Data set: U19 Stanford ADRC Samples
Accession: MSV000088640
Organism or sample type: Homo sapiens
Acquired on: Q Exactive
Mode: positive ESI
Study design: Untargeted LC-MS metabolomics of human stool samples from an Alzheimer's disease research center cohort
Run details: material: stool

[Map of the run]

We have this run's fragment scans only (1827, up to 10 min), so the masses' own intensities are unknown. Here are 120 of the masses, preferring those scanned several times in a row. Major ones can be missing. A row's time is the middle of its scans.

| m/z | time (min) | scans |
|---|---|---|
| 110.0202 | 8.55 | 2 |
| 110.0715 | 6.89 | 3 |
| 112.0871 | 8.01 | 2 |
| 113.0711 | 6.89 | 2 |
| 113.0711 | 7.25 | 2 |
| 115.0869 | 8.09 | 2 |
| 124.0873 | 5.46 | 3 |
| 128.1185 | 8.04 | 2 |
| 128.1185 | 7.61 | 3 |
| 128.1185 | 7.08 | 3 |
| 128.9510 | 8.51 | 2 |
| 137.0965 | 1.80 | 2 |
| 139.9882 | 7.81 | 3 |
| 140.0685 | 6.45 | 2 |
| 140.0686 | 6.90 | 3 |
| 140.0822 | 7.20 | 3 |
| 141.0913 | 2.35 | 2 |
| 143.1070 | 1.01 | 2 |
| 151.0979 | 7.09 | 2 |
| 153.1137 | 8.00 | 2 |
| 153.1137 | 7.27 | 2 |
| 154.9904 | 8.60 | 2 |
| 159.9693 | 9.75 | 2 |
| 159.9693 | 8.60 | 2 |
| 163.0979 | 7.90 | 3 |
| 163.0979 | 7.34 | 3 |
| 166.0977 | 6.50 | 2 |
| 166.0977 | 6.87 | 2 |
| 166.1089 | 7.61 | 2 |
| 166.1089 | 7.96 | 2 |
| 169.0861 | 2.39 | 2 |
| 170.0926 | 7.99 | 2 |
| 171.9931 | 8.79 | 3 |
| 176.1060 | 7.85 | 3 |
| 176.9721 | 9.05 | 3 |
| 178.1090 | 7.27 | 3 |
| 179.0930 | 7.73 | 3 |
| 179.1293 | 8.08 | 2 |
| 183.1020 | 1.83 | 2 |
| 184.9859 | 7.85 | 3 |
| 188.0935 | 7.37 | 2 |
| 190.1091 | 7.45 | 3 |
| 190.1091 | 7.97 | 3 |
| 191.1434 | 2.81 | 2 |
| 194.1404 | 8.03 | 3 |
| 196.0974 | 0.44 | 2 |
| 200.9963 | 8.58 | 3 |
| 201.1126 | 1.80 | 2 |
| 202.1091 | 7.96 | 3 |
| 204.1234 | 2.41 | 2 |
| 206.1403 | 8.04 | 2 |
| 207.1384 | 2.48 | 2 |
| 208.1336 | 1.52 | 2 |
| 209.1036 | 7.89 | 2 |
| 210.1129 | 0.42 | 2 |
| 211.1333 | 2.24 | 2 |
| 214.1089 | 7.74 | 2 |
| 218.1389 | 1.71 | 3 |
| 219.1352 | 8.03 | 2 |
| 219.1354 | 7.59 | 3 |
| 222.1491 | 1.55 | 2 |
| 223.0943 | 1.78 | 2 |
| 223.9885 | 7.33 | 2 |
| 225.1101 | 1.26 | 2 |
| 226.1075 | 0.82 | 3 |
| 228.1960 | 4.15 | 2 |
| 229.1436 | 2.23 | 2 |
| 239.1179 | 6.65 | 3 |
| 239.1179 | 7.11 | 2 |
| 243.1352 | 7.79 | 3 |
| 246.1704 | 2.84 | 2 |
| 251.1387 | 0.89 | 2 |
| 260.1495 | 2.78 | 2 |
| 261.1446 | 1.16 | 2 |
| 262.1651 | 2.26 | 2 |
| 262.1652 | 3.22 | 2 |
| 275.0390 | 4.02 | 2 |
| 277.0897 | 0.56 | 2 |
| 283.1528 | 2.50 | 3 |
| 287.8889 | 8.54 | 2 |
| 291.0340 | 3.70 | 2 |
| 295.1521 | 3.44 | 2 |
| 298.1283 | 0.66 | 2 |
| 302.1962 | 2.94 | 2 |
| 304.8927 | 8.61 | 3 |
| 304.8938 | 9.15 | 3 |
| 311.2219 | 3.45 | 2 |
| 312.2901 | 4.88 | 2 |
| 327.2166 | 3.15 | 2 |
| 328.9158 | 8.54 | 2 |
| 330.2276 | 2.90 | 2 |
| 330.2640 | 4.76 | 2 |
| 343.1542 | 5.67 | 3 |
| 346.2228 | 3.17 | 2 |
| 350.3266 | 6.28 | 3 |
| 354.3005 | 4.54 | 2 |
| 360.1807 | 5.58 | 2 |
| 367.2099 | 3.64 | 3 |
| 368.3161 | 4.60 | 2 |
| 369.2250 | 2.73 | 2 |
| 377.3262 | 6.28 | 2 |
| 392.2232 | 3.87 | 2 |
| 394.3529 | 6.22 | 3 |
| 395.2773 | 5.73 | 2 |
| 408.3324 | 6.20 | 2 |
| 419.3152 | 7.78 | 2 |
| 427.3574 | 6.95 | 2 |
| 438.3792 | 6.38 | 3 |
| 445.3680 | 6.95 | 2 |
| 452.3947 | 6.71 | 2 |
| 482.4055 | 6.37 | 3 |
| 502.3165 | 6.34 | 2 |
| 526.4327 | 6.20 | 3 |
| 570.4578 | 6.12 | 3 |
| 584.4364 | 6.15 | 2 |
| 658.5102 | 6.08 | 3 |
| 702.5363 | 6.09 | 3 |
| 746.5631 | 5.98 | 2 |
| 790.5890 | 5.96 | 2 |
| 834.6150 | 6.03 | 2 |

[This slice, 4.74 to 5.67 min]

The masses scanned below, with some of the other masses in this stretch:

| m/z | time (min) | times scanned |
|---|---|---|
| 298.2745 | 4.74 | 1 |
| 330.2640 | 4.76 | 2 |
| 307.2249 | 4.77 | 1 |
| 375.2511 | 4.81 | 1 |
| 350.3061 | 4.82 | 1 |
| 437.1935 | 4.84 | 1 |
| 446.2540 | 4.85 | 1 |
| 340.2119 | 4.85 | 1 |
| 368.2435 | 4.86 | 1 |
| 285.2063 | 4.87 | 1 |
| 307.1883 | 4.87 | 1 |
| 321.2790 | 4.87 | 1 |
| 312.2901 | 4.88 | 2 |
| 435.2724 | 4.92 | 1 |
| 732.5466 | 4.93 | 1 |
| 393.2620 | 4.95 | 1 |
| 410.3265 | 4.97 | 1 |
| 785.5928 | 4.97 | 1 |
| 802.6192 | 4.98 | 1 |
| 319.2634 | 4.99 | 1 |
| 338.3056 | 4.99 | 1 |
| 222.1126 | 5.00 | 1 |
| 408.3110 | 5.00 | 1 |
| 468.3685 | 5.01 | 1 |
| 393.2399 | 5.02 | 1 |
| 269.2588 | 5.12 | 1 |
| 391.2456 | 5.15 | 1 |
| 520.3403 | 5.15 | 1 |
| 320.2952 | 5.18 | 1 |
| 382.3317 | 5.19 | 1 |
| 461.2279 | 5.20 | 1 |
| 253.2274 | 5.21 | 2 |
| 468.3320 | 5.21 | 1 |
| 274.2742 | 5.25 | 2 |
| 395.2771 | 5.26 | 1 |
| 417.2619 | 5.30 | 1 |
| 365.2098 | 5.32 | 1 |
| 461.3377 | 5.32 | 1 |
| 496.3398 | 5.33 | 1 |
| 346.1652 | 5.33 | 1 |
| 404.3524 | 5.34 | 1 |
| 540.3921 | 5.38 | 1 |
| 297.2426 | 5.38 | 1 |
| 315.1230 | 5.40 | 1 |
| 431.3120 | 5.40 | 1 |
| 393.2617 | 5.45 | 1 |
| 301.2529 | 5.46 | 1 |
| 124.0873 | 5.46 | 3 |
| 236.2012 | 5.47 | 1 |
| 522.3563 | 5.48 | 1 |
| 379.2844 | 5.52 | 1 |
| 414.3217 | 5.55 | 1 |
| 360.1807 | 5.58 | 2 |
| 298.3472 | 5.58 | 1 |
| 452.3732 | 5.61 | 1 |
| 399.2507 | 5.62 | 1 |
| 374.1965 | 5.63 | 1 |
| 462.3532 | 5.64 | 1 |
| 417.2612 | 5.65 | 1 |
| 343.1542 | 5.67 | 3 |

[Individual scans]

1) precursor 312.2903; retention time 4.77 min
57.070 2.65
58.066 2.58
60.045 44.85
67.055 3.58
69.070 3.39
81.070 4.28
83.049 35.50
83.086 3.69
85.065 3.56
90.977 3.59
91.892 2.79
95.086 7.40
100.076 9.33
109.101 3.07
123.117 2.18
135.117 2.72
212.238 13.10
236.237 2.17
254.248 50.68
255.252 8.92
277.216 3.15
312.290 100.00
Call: Best ion formula, uncertain: C19H38NO2+. (p = 0.77).
Peak formulas, by exact mass: 312.290 C19H38NO2+ (precursor) | 254.248 C16H32NO+ (loss of C3H6O) | 236.237 C16H30N+ (loss of C3H8O2) | 212.238 C14H30N+ (loss of C5H8O2) | 135.117 C10H15+ | 123.117 C9H15+ (loss of C10H23NO2) | 109.101 C8H13+ | 100.076 C5H10NO+ | 95.086 C7H11+ | 85.065 C5H9O+ | 83.086 C6H11+ | 83.049 C5H7O+ | 81.070 C6H9+ | 69.070 C5H9+ | 67.055 C5H7+ | 60.045 C2H6NO+ | 58.066 C3H8N+ | 57.070 C4H9+

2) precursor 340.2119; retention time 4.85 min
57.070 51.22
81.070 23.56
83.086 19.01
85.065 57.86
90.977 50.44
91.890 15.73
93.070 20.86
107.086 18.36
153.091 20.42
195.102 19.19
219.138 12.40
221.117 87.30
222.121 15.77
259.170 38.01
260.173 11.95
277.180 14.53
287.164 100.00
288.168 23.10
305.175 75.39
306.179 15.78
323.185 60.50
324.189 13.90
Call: Ion C18H30NO5+, likely [M+NH4]+ of C18H26O5; structure open. (p = 0.96).
Peak formulas, by exact mass: 323.185 C18H27O5+ (loss of NH3) | 305.175 C18H25O4+ (loss of H2O + NH3) | 287.164 C18H23O3+ (loss of 2 H2O + NH3) | 277.180 C17H25O3+ (loss of CH5NO2) | 259.170 C17H23O2+ | 221.117 C13H17O3+ (loss of C5H13NO2) | 219.138 C14H19O2+ (loss of C4H11NO3) | 195.102 C11H15O3+ (loss of C7H15NO2) | 153.091 C9H13O2+ (loss of C9H17NO3) | 107.086 C8H11+ | 93.070 C7H9+ | 85.065 C5H9O+ | 83.086 C6H11+ | 81.070 C6H9+ | 57.070 C4H9+

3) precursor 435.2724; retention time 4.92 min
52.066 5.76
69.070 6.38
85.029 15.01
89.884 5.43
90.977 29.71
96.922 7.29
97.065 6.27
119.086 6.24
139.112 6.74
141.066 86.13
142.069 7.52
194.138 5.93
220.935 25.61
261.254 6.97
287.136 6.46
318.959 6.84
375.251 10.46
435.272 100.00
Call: Best ion formula, uncertain: C23H40NaO6+. This scan alone may not settle the call.

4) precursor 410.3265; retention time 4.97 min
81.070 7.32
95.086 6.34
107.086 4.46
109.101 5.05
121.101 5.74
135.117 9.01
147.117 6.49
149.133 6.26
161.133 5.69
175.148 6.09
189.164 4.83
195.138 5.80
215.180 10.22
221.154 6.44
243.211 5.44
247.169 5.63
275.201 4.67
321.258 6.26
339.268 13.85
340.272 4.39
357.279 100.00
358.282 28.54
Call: Putatively Deoxycholic acid (C24H40O4, [M+NH4]+): CC(CCC(=O)O)C1CCC2C3CCC4CC(O)CCC4(C)C3CC(O)C12C The spectrum does not separate it from ChenoDeoxyCholic acid (CC(CCC(=O)O)C1CCC2C3C(O)CC4CC(O)CCC4(C)C3CCC12C). Compound class: Lipids and lipid-like molecules > Steroids and steroid derivatives.
Peak formulas, by exact mass: 357.279 C24H37O2+ (loss of 2 H2O + NH3) | 339.268 C24H35O+ | 321.258 C24H33+ | 221.154 C14H21O2+ (loss of C10H23NO2) | 215.180 C16H23+ | 195.138 C12H19O2+ | 189.164 C14H21+ | 175.148 C13H19+ | 161.133 C12H17+ | 149.133 C11H17+ | 147.117 C11H15+ | 135.117 C10H15+ | 121.101 C9H13+ | 109.101 C8H13+ | 107.086 C8H11+ | 95.086 C7H11+ | 81.070 C6H9+

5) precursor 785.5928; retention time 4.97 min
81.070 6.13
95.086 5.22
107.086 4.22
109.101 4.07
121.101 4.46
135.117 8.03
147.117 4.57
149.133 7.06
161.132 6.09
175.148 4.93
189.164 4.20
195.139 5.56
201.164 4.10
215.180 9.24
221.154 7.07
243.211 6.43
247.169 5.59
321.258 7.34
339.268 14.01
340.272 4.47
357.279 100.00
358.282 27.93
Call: Comes out with scan 4, and the two masses fit one molecule, C24H40O4, as [M+NH4]+ there and [2M+H]+ here. So this ion is probably C48H81O8+.
Peak formulas, by exact mass: 357.279 C24H37O2+ | 339.268 C24H35O+ | 321.258 C24H33+ | 247.169 C16H23O2+ | 243.211 C18H27+ | 221.154 C14H21O2+ | 215.180 C16H23+ | 201.164 C15H21+ | 195.139 C12H19O2+ | 189.164 C14H21+ | 175.148 C13H19+ | 161.132 C12H17+ | 149.133 C11H17+ | 147.117 C11H15+ | 135.117 C10H15+ | 121.101 C9H13+ | 109.101 C8H13+ | 107.086 C8H11+ | 95.086 C7H11+ | 81.070 C6H9+

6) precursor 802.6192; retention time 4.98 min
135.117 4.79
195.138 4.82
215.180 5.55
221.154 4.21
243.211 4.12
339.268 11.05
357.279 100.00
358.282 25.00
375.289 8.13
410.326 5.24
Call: Comes out with scan 4, and the two masses fit one molecule, C24H40O4, as [M+NH4]+ there and [2M+NH4]+ here. The ion is then C48H84NO8+.
Peak formulas, by exact mass: 410.326 C24H44NO4+ | 375.289 C24H39O3+ | 357.279 C24H37O2+ | 339.268 C24H35O+ | 243.211 C18H27+ | 221.154 C14H21O2+ | 215.180 C16H23+ | 195.138 C12H19O2+ | 135.117 C10H15+

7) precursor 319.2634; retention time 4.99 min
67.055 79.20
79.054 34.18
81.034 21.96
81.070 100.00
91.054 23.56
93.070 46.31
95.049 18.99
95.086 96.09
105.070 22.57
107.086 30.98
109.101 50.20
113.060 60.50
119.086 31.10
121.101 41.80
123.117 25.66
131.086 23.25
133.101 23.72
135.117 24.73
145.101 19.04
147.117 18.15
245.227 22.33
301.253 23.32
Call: Ion formula C21H35O2+; adduct and structure open. (p = 1.00).
Peak formulas, by exact mass: 301.253 C21H33O+ (loss of H2O) | 245.227 C18H29+ (loss of C3H6O2) | 147.117 C11H15+ (loss of C10H20O2) | 145.101 C11H13+ (loss of C10H22O2) | 135.117 C10H15+ (loss of C11H20O2) | 133.101 C10H13+ (loss of C11H22O2) | 131.086 C10H11+ (loss of C11H24O2) | 123.117 C9H15+ (loss of C12H20O2) | 121.101 C9H13+ (loss of C12H22O2) | 119.086 C9H11+ | 113.060 C6H9O2+ | 109.101 C8H13+ | 107.086 C8H11+ | 105.070 C8H9+ | 95.086 C7H11+ | 95.049 C6H7O+ | 93.070 C7H9+ | 91.054 C7H7+ | 81.070 C6H9+ | 81.034 C5H5O+ | 79.054 C6H7+ | 67.055 C5H7+

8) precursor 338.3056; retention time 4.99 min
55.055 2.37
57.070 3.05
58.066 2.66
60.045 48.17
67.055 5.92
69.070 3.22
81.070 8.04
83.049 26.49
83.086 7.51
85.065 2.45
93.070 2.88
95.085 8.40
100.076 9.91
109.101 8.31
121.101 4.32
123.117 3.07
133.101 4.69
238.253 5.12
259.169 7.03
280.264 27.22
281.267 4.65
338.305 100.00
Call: Ion formula C21H40NO2+; adduct and structure open. (p = 0.97).
Peak formulas, by exact mass: 338.305 C21H40NO2+ (precursor) | 280.264 C18H34NO+ (loss of C3H6O) | 238.253 C16H32N+ (loss of C5H8O2) | 133.101 C10H13+ | 123.117 C9H15+ | 121.101 C9H13+ | 109.101 C8H13+ | 100.076 C5H10NO+ | 95.085 C7H11+ | 93.070 C7H9+ | 85.065 C5H9O+ | 83.086 C6H11+ | 83.049 C5H7O+ | 81.070 C6H9+ | 69.070 C5H9+ | 67.055 C5H7+ | 60.045 C2H6NO+ | 58.066 C3H8N+ | 57.070 C4H9+ | 55.055 C4H7+

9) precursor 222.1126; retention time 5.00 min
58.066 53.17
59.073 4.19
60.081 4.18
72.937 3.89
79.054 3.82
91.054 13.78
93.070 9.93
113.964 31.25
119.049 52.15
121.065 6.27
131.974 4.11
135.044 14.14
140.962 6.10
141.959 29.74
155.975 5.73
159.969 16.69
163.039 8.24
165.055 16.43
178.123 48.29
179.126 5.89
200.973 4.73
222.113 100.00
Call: Ion formula C12H16NO3+; adduct and structure open. (p = 1.00).
Peak formulas, by exact mass: 222.113 C12H16NO3+ (precursor) | 178.123 C11H16NO+ (loss of CO2) | 165.055 C9H9O3+ (loss of C3H7N) | 163.039 C9H7O3+ (loss of C3H9N) | 135.044 C8H7O2+ (loss of C4H9NO) | 121.065 C8H9O+ (loss of C4H7NO2) | 119.049 C8H7O+ (loss of C4H9NO2) | 93.070 C7H9+ (loss of C5H7NO3) | 91.054 C7H7+ (loss of C5H9NO3) | 79.054 C6H7+ (loss of C6H9NO3) | 60.081 C3H10N+ (loss of C9H6O3) | 58.066 C3H8N+ (loss of C9H8O3)

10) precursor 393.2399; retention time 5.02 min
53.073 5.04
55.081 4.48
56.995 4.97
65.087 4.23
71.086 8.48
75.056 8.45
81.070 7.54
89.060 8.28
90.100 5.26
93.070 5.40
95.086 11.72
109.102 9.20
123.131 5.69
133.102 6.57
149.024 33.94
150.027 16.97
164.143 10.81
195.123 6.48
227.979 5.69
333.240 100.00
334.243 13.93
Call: Best ion formula, uncertain: C24H34NaO3+. This scan alone may not settle the call.

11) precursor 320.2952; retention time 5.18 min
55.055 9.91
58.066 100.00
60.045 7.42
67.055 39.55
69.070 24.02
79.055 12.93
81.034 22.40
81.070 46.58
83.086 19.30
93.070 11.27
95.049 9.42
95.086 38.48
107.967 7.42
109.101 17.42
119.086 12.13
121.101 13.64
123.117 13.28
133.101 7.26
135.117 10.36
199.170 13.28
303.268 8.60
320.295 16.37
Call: Ion formula C21H38NO+; adduct and structure open. (p = 0.98).
Peak formulas, by exact mass: 320.295 C21H38NO+ (precursor) | 303.268 C21H35O+ (loss of NH3) | 135.117 C10H15+ (loss of C11H23NO) | 133.101 C10H13+ (loss of C11H25NO) | 123.117 C9H15+ (loss of C12H23NO) | 121.101 C9H13+ (loss of C12H25NO) | 119.086 C9H11+ | 109.101 C8H13+ | 95.086 C7H11+ | 95.049 C6H7O+ | 93.070 C7H9+ | 83.086 C6H11+ | 81.070 C6H9+ | 81.034 C5H5O+ | 79.055 C6H7+ | 69.070 C5H9+ | 67.055 C5H7+ | 60.045 C2H6NO+ | 58.066 C3H8N+ | 55.055 C4H7+

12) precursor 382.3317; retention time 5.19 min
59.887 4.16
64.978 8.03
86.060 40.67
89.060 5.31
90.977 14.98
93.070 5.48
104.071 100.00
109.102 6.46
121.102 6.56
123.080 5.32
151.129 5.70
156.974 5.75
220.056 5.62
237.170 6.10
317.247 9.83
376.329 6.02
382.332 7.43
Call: Ion C23H44NO3+, likely [M+H]+ of C23H43NO3; structure open. (p = 0.77).
Peak formulas, by exact mass: 382.332 C23H44NO3+ (precursor) | 123.080 C8H11O+ | 121.102 C9H13+ | 109.102 C8H13+ | 104.071 C4H10NO2+ | 93.070 C7H9+ | 86.060 C4H8NO+

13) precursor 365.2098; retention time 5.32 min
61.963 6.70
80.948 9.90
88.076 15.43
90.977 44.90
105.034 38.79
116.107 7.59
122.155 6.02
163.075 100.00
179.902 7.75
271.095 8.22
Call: Fragments with one fitting formula: 116.107 C6H14NO+, 88.076 C4H10NO+.

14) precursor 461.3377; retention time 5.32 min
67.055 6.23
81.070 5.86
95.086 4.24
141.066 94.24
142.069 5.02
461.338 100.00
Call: Best ion formula, uncertain: C27H45N2O4+. (p = 0.51).
Peak formulas, by exact mass: 461.338 C27H45N2O4+ (precursor) | 141.066 C6H9N2O2+ | 95.086 C7H11+ | 81.070 C6H9+ | 67.055 C5H7+

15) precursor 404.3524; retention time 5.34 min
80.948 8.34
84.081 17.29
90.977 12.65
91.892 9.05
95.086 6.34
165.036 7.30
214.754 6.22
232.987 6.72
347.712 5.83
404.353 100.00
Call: Best ion formula, uncertain: C26H46NO2+.

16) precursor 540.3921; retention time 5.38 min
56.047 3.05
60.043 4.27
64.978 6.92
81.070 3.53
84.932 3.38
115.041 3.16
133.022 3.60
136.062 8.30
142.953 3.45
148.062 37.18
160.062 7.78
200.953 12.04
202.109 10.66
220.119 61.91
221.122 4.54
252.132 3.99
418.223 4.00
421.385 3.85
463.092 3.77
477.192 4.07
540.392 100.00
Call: Fragments with one fitting formula: 148.062 C6H6N5+, 136.062 C5H6N5+, 81.070 C6H9+.

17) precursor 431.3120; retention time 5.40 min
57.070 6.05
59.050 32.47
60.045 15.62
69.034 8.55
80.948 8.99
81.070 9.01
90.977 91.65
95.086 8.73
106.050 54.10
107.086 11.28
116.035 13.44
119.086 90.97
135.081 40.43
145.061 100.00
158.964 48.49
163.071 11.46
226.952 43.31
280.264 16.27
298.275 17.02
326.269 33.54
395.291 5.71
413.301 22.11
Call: Ion C22H43N2O6+, likely [M+H]+ of C22H42N2O6; structure open. (p = 0.99). Class: Carboxylic acids and derivatives.
Peak formulas, by exact mass: 413.301 C22H41N2O5+ (loss of H2O) | 395.291 C22H39N2O4+ (loss of 2 H2O) | 326.269 C19H36NO3+ (loss of C3H7NO3) | 298.275 C18H36NO2+ (loss of C4H7NO4) | 280.264 C18H34NO+ (loss of C4H9NO5) | 163.071 C5H11N2O4+ | 145.061 C5H9N2O3+ | 135.081 C9H11O+ | 119.086 C9H11+ | 116.035 C4H6NO3+ | 107.086 C8H11+ | 106.050 C3H8NO3+ | 95.086 C7H11+ | 81.070 C6H9+ | 69.034 C4H5O+ | 60.045 C2H6NO+ | 59.050 C3H7O+ | 57.070 C4H9+
Candidates for C22H42N2O6 [M+H]+, with the chance of each: 0.28 N-3-hydroxy-13-methyl-hexadecanoyl glycyl-serine, CC(C)CCCCCCCCCCCC(O)CC(=O)NCC(=O)NC(CO)C(=O)O | 0.03 CCCCCCCCCCCCCCC(O)CC(=O)NCC(=O)NC(CO)C(=O)O (in silico) | 0.69 something else

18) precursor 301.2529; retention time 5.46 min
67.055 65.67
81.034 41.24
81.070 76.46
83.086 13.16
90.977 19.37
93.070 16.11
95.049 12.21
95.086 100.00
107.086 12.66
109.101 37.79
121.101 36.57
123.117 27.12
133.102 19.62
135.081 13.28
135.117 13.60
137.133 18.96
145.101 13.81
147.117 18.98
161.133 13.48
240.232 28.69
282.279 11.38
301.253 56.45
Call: Ion formula C21H33O+; adduct and structure open. (p = 0.99).
Peak formulas, by exact mass: 301.253 C21H33O+ (precursor) | 161.133 C12H17+ (loss of C9H16O) | 147.117 C11H15+ (loss of C10H18O) | 145.101 C11H13+ (loss of C10H20O) | 137.133 C10H17+ (loss of C11H16O) | 135.117 C10H15+ (loss of C11H18O) | 135.081 C9H11O+ (loss of C12H22) | 133.102 C10H13+ (loss of C11H20O) | 123.117 C9H15+ (loss of C12H18O) | 121.101 C9H13+ (loss of C12H20O) | 109.101 C8H13+ (loss of C13H20O) | 107.086 C8H11+ (loss of C13H22O) | 95.086 C7H11+ | 95.049 C6H7O+ | 93.070 C7H9+ | 83.086 C6H11+ | 81.070 C6H9+ | 81.034 C5H5O+ | 67.055 C5H7+

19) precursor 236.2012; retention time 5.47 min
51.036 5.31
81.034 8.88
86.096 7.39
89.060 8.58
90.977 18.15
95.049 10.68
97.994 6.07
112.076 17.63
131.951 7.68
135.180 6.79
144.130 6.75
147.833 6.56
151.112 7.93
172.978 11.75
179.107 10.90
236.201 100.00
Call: Best ion formula, uncertain: C15H26NO+.

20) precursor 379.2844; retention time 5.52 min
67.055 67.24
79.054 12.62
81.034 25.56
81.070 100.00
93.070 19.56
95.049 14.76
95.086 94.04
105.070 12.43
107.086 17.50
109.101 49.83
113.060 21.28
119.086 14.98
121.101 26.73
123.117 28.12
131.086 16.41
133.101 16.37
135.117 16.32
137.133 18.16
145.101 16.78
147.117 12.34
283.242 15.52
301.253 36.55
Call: Level 3: related to the [M+H]+ ion of Methyl Deoxycholate, COC(=O)CCC(C)C1CCC2C3CCC4CC(O)CCC4(C)C3CC(O)C12C, with -C2H4 (-28.0313 Da). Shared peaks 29, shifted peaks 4. So [M+H]+ of C23H38O4. The formula is firmer than the structure.
Peak formulas, by exact mass: 147.117 C11H15+ | 145.101 C11H13+ | 135.117 C10H15+ | 133.101 C10H13+ | 131.086 C10H11+ | 123.117 C9H15+ | 121.101 C9H13+ | 119.086 C9H11+ | 109.101 C8H13+ | 107.086 C8H11+ | 105.070 C8H9+ | 95.086 C7H11+ | 95.049 C6H7O+ | 93.070 C7H9+ | 81.070 C6H9+ | 81.034 C5H5O+ | 79.054 C6H7+ | 67.055 C5H7+

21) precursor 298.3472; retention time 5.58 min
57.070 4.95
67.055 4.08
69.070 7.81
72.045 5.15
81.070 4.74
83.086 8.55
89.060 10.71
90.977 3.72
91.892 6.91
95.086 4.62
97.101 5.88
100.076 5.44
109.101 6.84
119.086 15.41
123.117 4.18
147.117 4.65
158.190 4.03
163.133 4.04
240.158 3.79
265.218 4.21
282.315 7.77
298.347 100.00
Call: Best ion formula, uncertain: C20H44N+.

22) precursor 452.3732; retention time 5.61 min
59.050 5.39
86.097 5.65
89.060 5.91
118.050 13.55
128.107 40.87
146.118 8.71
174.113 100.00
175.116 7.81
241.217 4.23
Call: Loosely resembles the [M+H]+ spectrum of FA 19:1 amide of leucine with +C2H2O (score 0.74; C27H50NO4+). Formula candidates: C27H50NO4+, score 0.80. Assuming C27H50NO4+: assigned product ions: 241.217 C15H29O2+, 174.113 C8H16NO3+, 146.118 C7H16NO2+, 128.107 C7H14NO+, 118.050 C4H8NO3+, 86.097 C5H12N+, 59.050 C3H7O+.

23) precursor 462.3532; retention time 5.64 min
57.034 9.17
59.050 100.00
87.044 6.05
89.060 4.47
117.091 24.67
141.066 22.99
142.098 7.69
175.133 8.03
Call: Fragments with one fitting formula: 142.098 C6H12N3O+, 141.066 C6H9N2O2+, 117.091 C6H13O2+, 87.044 C4H7O2+, 59.050 C3H7O+, 57.034 C3H5O+.

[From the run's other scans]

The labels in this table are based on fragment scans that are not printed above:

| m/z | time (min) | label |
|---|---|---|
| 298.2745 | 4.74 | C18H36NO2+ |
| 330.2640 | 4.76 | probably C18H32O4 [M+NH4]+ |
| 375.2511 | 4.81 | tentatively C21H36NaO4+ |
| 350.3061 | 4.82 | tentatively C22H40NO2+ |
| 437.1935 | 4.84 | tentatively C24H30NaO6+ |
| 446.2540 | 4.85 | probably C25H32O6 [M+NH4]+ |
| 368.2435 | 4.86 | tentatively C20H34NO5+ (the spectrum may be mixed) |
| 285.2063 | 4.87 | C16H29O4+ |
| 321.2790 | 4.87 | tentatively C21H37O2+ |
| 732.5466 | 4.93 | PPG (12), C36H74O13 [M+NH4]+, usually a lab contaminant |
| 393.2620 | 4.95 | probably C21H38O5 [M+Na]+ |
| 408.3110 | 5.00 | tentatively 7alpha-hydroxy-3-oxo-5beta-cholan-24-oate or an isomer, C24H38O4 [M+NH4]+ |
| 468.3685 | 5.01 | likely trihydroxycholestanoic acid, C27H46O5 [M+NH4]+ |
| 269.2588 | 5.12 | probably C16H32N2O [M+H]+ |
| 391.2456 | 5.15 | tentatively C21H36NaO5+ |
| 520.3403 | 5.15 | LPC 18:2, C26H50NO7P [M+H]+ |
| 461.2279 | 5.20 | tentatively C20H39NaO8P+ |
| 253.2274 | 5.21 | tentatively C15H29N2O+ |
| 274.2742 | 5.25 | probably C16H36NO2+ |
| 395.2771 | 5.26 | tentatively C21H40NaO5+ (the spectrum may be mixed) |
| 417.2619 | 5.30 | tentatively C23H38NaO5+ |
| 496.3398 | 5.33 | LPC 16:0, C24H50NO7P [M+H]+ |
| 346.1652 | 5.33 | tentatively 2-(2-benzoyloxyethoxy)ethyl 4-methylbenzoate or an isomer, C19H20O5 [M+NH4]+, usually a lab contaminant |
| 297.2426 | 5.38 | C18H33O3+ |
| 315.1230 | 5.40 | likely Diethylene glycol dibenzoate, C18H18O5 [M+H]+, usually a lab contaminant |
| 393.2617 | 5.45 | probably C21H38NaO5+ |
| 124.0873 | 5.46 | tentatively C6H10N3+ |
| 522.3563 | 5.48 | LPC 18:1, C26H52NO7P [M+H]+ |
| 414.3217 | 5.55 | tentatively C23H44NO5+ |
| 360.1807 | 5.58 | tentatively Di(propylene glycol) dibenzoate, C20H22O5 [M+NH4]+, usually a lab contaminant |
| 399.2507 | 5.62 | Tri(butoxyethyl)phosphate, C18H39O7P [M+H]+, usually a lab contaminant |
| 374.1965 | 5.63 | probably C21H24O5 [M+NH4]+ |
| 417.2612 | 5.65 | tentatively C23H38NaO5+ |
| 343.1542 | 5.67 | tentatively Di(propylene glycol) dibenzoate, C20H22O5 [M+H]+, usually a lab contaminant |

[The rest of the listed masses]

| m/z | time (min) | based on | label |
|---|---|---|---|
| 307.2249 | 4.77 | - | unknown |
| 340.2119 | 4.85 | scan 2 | probably C18H26O5 [M+NH4]+ |
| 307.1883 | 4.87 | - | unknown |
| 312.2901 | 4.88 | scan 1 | tentatively C19H38NO2+ |
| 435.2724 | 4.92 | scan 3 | tentatively C23H40NaO6+ |
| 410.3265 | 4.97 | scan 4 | putatively Deoxycholic acid or an isomer, C24H40O4 [M+NH4]+ |
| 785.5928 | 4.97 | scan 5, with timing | probably [2M+H]+ of the molecule that gives 410.3265 (putatively Deoxycholic acid or an isomer) |
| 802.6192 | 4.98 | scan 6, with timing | probably [2M+NH4]+ of the molecule that gives 410.3265 (putatively Deoxycholic acid or an isomer) |
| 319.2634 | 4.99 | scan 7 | C21H35O2+ |
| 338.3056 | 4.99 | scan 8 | C21H40NO2+ |
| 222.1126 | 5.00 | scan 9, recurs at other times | C12H16NO3+ (perhaps background, or a peak's tail) |
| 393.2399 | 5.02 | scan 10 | tentatively C24H34NaO3+ |
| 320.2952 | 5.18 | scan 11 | C21H38NO+ |
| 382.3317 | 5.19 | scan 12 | probably C23H43NO3 [M+H]+ |
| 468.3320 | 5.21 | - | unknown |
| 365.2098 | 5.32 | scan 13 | unknown |
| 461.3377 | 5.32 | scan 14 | tentatively C27H45N2O4+ |
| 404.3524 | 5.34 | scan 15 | tentatively C26H46NO2+ |
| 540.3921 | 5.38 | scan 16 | unknown |
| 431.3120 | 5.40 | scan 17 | probably C22H42N2O6 [M+H]+ |
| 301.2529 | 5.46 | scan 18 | C21H33O+ |
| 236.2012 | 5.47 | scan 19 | tentatively C15H26NO+ |
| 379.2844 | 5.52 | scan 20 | probably C23H38O4 [M+H]+ |
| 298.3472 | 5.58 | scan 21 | tentatively C20H44N+ |
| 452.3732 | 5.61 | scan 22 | unknown |
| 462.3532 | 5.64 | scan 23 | unknown |

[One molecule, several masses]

- At 4.97 min, 3 masses probably come from one molecule, putatively Deoxycholic acid or an isomer (C24H40O4): 410.3265 [M+NH4]+, 785.5928 [2M+H]+ and 802.6192 [2M+NH4]+.